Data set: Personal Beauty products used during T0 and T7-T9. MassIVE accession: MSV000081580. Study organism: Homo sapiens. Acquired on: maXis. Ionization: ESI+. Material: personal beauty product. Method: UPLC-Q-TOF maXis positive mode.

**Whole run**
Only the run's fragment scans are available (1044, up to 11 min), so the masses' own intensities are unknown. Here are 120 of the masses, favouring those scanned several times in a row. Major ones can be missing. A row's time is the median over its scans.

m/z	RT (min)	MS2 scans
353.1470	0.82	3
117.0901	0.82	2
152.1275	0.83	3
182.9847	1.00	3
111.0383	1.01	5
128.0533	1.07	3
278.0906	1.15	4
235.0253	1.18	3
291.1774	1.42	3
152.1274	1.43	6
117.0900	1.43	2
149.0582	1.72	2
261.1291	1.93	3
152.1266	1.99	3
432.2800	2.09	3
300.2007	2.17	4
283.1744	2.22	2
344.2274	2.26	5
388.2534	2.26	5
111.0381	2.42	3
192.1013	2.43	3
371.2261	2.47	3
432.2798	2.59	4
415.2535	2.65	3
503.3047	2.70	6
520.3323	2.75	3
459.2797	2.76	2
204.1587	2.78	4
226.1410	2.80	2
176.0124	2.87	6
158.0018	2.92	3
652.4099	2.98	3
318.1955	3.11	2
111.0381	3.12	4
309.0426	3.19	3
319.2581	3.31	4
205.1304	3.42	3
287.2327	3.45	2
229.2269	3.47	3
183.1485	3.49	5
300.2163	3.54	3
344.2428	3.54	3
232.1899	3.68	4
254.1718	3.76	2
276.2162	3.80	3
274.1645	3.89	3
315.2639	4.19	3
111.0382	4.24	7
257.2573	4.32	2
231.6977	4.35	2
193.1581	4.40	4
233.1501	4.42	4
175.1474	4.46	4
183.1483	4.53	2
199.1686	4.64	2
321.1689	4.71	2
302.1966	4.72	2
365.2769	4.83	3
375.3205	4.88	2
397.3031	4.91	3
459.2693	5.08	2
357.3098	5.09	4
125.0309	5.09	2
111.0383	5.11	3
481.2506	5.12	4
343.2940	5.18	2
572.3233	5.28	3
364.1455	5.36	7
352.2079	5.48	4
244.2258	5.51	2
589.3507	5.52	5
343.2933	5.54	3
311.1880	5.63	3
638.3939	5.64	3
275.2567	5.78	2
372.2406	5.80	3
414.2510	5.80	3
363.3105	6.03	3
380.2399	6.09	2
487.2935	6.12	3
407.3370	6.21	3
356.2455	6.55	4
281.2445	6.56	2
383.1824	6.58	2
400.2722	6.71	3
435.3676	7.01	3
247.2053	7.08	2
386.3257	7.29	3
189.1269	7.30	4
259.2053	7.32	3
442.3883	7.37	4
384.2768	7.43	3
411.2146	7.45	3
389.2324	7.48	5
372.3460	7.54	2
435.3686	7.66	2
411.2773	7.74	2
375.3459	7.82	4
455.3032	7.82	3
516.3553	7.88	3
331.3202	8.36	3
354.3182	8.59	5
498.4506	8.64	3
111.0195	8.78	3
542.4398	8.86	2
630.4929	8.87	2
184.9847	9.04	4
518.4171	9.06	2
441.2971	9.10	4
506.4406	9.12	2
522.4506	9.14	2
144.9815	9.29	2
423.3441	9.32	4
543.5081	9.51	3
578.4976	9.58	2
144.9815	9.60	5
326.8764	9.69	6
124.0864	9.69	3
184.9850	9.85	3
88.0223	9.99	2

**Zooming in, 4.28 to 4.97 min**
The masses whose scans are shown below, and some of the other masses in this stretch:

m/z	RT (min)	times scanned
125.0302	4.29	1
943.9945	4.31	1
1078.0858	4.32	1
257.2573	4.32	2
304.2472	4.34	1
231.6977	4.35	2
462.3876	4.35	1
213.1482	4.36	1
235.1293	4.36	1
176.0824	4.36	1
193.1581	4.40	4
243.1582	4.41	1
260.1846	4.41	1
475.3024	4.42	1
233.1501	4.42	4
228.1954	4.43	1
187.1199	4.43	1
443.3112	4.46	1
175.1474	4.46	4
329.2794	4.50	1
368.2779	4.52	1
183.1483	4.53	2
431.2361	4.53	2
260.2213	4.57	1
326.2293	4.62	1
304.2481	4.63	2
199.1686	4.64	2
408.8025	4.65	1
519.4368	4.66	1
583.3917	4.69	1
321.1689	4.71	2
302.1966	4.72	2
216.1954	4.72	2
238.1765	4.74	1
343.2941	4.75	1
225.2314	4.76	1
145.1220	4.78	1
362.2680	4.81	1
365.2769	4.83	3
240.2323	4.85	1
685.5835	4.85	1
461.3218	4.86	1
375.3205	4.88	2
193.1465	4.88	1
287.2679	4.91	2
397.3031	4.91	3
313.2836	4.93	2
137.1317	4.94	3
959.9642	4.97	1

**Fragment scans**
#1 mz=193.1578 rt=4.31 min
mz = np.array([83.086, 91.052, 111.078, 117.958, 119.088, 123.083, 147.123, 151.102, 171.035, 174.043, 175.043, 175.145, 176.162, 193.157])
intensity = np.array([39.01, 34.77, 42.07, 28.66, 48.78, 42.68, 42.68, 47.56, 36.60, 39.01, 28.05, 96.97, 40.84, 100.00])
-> Composition C13H21O+; not identified further. A better scan would help confirm this. Some main peaks are unassigned, so the spectrum may be mixed.

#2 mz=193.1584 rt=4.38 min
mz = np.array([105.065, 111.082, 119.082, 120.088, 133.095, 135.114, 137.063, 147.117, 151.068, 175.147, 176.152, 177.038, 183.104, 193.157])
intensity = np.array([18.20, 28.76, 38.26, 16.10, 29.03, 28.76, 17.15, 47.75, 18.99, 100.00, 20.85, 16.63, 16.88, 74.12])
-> Likely formula C13H20O ([M+H]+, ion C13H21O+).

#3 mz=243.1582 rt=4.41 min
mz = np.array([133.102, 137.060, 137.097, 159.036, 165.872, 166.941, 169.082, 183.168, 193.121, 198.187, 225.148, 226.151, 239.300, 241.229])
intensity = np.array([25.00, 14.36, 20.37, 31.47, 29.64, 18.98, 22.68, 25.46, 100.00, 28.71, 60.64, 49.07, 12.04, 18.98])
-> Best ion formula, uncertain: C13H23O4+. Another ion of the same compound would help confirm this. Some main peaks are unassigned, so the spectrum may be mixed.

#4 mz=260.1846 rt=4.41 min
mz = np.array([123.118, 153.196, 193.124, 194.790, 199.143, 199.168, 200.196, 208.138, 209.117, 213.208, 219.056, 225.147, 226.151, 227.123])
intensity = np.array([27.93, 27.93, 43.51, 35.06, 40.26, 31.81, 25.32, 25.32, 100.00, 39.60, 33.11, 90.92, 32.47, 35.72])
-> Mass differences fit H2O + NH3 to 225.147. Low-mass fragments fit 123.118 C9H15+. Ranked ion formulas (unconfirmed): C13H26NO4+ 0.14. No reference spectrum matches.

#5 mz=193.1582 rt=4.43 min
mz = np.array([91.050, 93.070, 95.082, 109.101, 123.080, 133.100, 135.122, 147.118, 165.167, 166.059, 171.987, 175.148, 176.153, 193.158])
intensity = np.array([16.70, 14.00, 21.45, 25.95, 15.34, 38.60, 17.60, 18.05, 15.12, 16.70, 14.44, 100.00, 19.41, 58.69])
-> Likely formula C13H20O ([M+H]+, ion C13H21O+).

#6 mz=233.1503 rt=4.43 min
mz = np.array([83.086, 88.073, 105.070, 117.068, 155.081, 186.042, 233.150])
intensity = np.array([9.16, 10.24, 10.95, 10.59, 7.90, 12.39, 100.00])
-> Best ion formula, uncertain: C13H22NaO2+. Another ion of the same compound would help confirm this. (p = 0.82).
Peaks:
83.086 C6H11+
105.070 C8H9+
233.150 C13H22NaO2+ precursor

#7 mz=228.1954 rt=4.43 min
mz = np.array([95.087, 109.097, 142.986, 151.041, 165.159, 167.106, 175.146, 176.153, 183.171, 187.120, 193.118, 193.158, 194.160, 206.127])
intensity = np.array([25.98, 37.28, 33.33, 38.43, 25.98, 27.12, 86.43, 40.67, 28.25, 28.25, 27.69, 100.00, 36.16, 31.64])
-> Composition C13H26NO2+; not identified further. Some main peaks are unassigned, so the spectrum may be mixed.

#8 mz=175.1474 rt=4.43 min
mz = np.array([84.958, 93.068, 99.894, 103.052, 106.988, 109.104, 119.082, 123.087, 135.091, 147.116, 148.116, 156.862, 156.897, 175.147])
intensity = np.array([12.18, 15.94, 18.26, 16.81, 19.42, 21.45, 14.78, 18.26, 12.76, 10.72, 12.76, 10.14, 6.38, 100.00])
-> Composition C13H19+; not identified further. A better scan would help confirm this. Some main peaks are unassigned, so the spectrum may be mixed.

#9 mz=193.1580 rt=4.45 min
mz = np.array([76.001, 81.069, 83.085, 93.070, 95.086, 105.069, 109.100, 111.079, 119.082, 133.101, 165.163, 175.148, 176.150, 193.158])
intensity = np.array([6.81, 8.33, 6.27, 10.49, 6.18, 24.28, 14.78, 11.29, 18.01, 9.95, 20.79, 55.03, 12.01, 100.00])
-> Composition C13H21O+; not identified further. (p = 0.99).
Peaks:
81.069 C6H9+
83.085 C6H11+
93.070 C7H9+
95.086 C7H11+
105.069 C8H9+
109.100 C8H13+
111.079 C7H11O+
133.101 C10H13+
165.163 C12H21+
175.148 C13H19+
193.158 C13H21O+ precursor

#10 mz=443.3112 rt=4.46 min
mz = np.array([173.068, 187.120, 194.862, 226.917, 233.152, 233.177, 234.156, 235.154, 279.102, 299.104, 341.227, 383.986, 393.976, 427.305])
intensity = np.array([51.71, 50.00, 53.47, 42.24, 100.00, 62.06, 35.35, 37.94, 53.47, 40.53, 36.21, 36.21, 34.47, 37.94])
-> Best ion formula, uncertain: C26H44NaO4+. Another ion of the same compound would help confirm this. Some main peaks are unassigned, so the spectrum may be mixed.

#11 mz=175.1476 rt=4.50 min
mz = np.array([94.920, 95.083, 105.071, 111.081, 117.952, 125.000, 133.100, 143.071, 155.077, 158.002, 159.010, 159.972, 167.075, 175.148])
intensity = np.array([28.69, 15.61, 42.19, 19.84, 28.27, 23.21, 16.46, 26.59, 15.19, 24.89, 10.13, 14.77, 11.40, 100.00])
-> Composition C13H19+; not identified further. A better scan would help confirm this. Some main peaks are unassigned, so the spectrum may be mixed.

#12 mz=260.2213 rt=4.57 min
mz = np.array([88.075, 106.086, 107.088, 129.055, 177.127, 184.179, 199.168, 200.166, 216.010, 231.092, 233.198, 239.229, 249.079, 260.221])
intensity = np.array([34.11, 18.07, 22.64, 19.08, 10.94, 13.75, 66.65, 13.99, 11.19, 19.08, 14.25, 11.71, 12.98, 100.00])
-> Likely formula C14H29NO3 ([M+H]+, ion C14H30NO3+). (p = 0.79).
Candidates for C14H29NO3 [M+H]+, with the chance of each:
N,N-bis(2-hydroxyethyl)decanamide, CCCCCCCCCC(=O)N(CCO)CCO 46%
other 54%
Peaks:
88.075 C4H10NO+
106.086 C4H12NO2+
129.055 C6H9O3+
199.168 C12H23O2+
260.221 C14H30NO3+ precursor

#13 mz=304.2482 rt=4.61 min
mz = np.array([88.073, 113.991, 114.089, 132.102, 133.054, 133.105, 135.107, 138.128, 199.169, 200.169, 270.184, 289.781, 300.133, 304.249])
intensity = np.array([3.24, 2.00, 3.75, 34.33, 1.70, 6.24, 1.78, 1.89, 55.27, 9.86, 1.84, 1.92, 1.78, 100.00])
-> Ranked ion formulas (unconfirmed): C16H34NO4+ 0.37. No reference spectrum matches.

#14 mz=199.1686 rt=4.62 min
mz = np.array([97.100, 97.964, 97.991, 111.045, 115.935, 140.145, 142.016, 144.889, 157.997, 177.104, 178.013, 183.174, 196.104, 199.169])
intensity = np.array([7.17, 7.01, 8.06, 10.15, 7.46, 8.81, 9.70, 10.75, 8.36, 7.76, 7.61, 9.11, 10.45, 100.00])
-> Low-mass fragments fit 97.100 C7H13+. No confident formula. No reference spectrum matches.

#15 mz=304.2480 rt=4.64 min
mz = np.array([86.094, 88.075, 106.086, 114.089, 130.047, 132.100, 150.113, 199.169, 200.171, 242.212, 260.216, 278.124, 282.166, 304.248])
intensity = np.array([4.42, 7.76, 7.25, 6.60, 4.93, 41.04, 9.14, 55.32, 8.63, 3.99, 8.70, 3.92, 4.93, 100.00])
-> Best ion formula, uncertain: C16H34NO4+. (p = 0.63).
Peaks:
88.075 C4H10NO+
106.086 C4H12NO2+
150.113 C6H16NO3+
199.169 C12H23O2+
242.212 C14H28NO2+
304.248 C16H34NO4+ precursor

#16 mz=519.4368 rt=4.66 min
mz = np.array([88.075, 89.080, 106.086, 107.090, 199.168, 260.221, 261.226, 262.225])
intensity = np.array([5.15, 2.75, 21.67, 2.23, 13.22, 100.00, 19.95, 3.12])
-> Possibly a dimer of the ion at 260.221. Low-mass fragments fit 106.086 C4H12NO2+, 88.075 C4H10NO+. No confident formula. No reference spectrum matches.

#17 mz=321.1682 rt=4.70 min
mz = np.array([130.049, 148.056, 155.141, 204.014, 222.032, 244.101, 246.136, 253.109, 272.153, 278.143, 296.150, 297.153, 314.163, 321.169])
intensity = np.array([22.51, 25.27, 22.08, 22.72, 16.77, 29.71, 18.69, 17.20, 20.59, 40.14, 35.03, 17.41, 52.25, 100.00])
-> Mass differences fit C2H5NO2 to 246.136. No confident formula. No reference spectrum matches.

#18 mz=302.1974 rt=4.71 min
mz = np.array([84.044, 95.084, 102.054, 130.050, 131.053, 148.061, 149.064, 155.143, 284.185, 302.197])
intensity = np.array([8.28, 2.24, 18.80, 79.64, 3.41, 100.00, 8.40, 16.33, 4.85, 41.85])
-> Neutral formula C15H27NO5 ([M+H]+); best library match Glu-C10:0, SMILES CCCCCCCCCC(=O)NC(CCC(=O)O)C(=O)O.
Peaks:
84.044 C4H6NO+
102.054 C4H8NO2+
130.050 C5H8NO3+
148.061 C5H10NO4+
155.143 C10H19O+
284.185 C15H26NO4+
302.197 C15H28NO5+ precursor

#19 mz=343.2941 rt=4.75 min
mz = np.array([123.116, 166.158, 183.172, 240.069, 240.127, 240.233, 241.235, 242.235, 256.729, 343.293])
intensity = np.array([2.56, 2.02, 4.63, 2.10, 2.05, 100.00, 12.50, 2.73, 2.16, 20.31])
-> Composition C19H39N2O3+; not identified further. (p = 1.00).
Peaks:
240.233 C15H30NO+
343.293 C19H39N2O3+ precursor

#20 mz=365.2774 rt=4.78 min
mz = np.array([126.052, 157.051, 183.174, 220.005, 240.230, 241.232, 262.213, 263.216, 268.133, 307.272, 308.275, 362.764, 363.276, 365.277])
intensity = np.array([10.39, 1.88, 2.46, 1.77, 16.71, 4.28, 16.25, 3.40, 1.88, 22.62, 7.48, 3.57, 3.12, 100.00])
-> Lauramidopropyl betaine, CCCCCCCCCCCC(=O)NCCC[N+](C)(C)CC(=O)[O-] or a close isomer (C19H38N2O3, [M+Na]+). A better scan would help confirm this. (p = 0.93).
Peaks:
126.052 C4H9NNaO2+
183.174 C12H23O+
240.230 C15H30NO+
262.213 C15H29NNaO+
365.277 C19H38N2NaO3+ precursor

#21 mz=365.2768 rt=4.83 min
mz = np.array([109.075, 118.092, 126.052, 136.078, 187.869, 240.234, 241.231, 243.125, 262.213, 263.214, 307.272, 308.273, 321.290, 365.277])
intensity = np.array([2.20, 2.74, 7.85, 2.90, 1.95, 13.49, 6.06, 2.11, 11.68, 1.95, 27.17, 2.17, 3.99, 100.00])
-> Lauramidopropyl betaine, CCCCCCCCCCCC(=O)NCCC[N+](C)(C)CC(=O)[O-] or a close isomer (C19H38N2O3, [M+Na]+). (p = 0.91).
Peaks:
126.052 C4H9NNaO2+
240.234 C15H30NO+
262.213 C15H29NNaO+
321.290 C18H38N2NaO+
365.277 C19H38N2NaO3+ precursor

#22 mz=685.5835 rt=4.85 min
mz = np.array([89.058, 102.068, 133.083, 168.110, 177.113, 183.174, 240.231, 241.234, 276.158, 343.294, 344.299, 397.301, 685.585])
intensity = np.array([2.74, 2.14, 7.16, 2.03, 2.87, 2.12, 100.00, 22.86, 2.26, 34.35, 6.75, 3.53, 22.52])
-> Appears at about the same time as scan 20, and together they fit one molecule, C19H38N2O3, as [M+Na]+ there and [2M+H]+ here. So this ion is probably C38H77N4O6+.
Peaks:
240.231 C15H30NO+
343.294 C19H39N2O3+
685.585 C38H77N4O6+ precursor

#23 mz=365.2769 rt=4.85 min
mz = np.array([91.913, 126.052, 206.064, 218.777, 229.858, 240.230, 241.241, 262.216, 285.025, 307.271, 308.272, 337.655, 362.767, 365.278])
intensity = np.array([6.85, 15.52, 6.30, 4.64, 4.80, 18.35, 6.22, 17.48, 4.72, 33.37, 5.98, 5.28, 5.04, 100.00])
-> Likely Lauramidopropyl betaine, CCCCCCCCCCCC(=O)NCCC[N+](C)(C)CC(=O)[O-] or a close isomer (C19H38N2O3, [M+Na]+).

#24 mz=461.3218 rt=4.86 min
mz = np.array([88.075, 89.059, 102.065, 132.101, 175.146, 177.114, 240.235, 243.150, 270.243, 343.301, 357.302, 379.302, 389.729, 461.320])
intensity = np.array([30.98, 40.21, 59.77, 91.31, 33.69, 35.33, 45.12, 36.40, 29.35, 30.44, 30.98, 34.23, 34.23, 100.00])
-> Low-mass fragments fit 102.065 C3H8N3O+, 89.059 C4H9O2+, 88.075 C4H10NO+. Often a marker: 89.059 (polyethylene glycol unit); isomers are possible. No confident formula. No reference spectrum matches.

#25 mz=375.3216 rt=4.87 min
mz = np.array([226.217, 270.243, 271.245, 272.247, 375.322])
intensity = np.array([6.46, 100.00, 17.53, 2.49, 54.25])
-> Likely CCCCCCCCCCCC(=O)N(CCO)CCN(CCO)CCO or a close isomer (C20H42N2O4, [M+H]+). (p = 0.79).
Peaks:
226.217 C14H28NO+
270.243 C16H32NO2+
375.322 C20H43N2O4+ precursor

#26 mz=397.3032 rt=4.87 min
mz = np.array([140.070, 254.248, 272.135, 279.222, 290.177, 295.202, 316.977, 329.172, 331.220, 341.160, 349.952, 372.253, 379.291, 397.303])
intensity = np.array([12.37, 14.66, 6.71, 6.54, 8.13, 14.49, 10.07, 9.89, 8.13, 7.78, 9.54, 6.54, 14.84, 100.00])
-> Elutes with scan 25, and the two masses fit one molecule, C20H42N2O4, as [M+H]+ there and [M+Na]+ here. That would make the ion C20H42N2NaO4+.

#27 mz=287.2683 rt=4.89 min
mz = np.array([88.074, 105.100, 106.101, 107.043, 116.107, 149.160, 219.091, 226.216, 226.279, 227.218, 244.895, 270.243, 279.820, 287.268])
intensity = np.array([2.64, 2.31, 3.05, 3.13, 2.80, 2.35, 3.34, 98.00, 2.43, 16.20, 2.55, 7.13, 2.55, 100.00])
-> Ranked ion formulas (unconfirmed): C16H35N2O2+ 0.64. Top candidate: [M+H]+ of C16H34N2O2. If C16H35N2O2+: fragments: 270.243 C16H32NO2+, 226.216 C14H28NO+. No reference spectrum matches.

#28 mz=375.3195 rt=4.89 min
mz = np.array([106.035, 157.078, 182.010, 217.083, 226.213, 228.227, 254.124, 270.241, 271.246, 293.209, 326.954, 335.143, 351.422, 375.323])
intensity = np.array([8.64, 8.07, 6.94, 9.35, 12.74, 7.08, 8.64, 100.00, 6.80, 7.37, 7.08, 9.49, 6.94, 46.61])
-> Likely CCCCCCCCCCCC(=O)N(CCO)CCN(CCO)CCO or a close isomer (C20H42N2O4, [M+H]+). A better scan would help confirm this. (p = 0.74).
Peaks:
270.241 C16H32NO2+
375.323 C20H43N2O4+ precursor

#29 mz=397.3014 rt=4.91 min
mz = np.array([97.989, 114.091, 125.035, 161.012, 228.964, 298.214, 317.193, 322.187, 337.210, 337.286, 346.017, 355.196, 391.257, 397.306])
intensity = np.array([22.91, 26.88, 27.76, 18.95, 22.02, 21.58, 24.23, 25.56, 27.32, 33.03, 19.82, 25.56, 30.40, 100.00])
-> Elutes with scan 25, and together they fit one molecule, C20H42N2O4, as [M+H]+ there and [M+Na]+ here. So this ion is probably C20H42N2NaO4+.

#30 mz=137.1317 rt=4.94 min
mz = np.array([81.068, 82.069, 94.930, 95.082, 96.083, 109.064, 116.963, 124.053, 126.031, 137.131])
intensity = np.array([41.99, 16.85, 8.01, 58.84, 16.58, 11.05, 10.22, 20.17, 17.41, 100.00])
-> Composition C10H17+; not identified further. A better scan would help confirm this. Some main peaks are unassigned, so the spectrum may be mixed.

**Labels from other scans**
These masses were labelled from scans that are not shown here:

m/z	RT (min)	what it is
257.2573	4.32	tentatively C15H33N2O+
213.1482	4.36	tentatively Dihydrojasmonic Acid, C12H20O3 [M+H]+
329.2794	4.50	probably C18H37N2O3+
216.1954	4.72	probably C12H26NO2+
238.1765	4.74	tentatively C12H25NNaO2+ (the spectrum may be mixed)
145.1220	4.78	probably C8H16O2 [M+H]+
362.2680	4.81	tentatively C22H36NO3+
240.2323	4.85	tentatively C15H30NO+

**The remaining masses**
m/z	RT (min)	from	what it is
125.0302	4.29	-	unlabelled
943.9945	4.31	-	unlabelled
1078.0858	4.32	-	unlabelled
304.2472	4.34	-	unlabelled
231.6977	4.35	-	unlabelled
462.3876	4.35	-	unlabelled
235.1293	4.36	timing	probably [M+Na]+ of the molecule that gives 213.1482 (tentatively Dihydrojasmonic Acid)
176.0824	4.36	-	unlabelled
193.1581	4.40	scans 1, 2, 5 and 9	probably C13H20O [M+H]+
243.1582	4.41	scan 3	tentatively C13H23O4+ (the spectrum may be mixed)
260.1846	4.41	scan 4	unlabelled
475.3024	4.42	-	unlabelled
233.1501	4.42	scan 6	tentatively C13H22NaO2+
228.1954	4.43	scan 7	probably C13H26NO2+ (the spectrum may be mixed)
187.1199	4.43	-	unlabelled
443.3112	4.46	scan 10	tentatively C26H44NaO4+ (the spectrum may be mixed)
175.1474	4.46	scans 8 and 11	probably C13H19+ (the spectrum may be mixed)
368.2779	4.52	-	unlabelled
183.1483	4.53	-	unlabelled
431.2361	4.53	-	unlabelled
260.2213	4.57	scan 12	probably C14H29NO3 [M+H]+
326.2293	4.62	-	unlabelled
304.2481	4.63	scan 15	tentatively C16H34NO4+
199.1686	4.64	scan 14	unlabelled
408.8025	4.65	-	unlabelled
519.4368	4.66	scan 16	unlabelled
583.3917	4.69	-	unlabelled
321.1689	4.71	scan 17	unlabelled
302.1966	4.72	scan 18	putatively Glu-C10:0, C15H27NO5 [M+H]+
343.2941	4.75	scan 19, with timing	probably [M+H]+ of the molecule that gives 365.2769 (likely Lauramidopropyl betaine or an isomer), usually a lab contaminant
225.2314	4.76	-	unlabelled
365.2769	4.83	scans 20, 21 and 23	likely Lauramidopropyl betaine or an isomer, C19H38N2O3 [M+Na]+, usually a lab contaminant
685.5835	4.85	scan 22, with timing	probably [2M+H]+ of the molecule that gives 365.2769 (likely Lauramidopropyl betaine or an isomer), usually a lab contaminant
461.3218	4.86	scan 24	unlabelled
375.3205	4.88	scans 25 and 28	likely CCCCCCCCCCCC(=O)N(CCO)CCN(CCO)CCO or an isomer, C20H42N2O4 [M+H]+, usually a lab contaminant
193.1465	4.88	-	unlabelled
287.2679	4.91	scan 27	unlabelled
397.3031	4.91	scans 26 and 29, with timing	probably [M+Na]+ of the molecule that gives 375.3205 (likely CCCCCCCCCCCC(=O)N(CCO)CCN(CCO)CCO or an isomer), usually a lab contaminant
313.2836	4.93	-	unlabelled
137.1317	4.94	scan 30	probably C10H17+ (the spectrum may be mixed)
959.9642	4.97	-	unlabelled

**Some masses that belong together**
- At 4.36 min, 2 masses probably come from one molecule, tentatively Dihydrojasmonic Acid (C12H20O3): 213.1482 [M+H]+ and 235.1293 [M+Na]+.
- At 4.83 min, 3 masses probably come from one molecule, likely Lauramidopropyl betaine or an isomer (C19H38N2O3), usually a lab contaminant: 365.2769 [M+Na]+, 343.2941 [M+H]+ and 685.5835 [2M+H]+.
- At 4.88 min, 2 masses probably come from one molecule, likely CCCCCCCCCCCC(=O)N(CCO)CCN(CCO)CCO or an isomer (C20H42N2O4), usually a lab contaminant: 375.3205 [M+H]+ and 397.3031 [M+Na]+.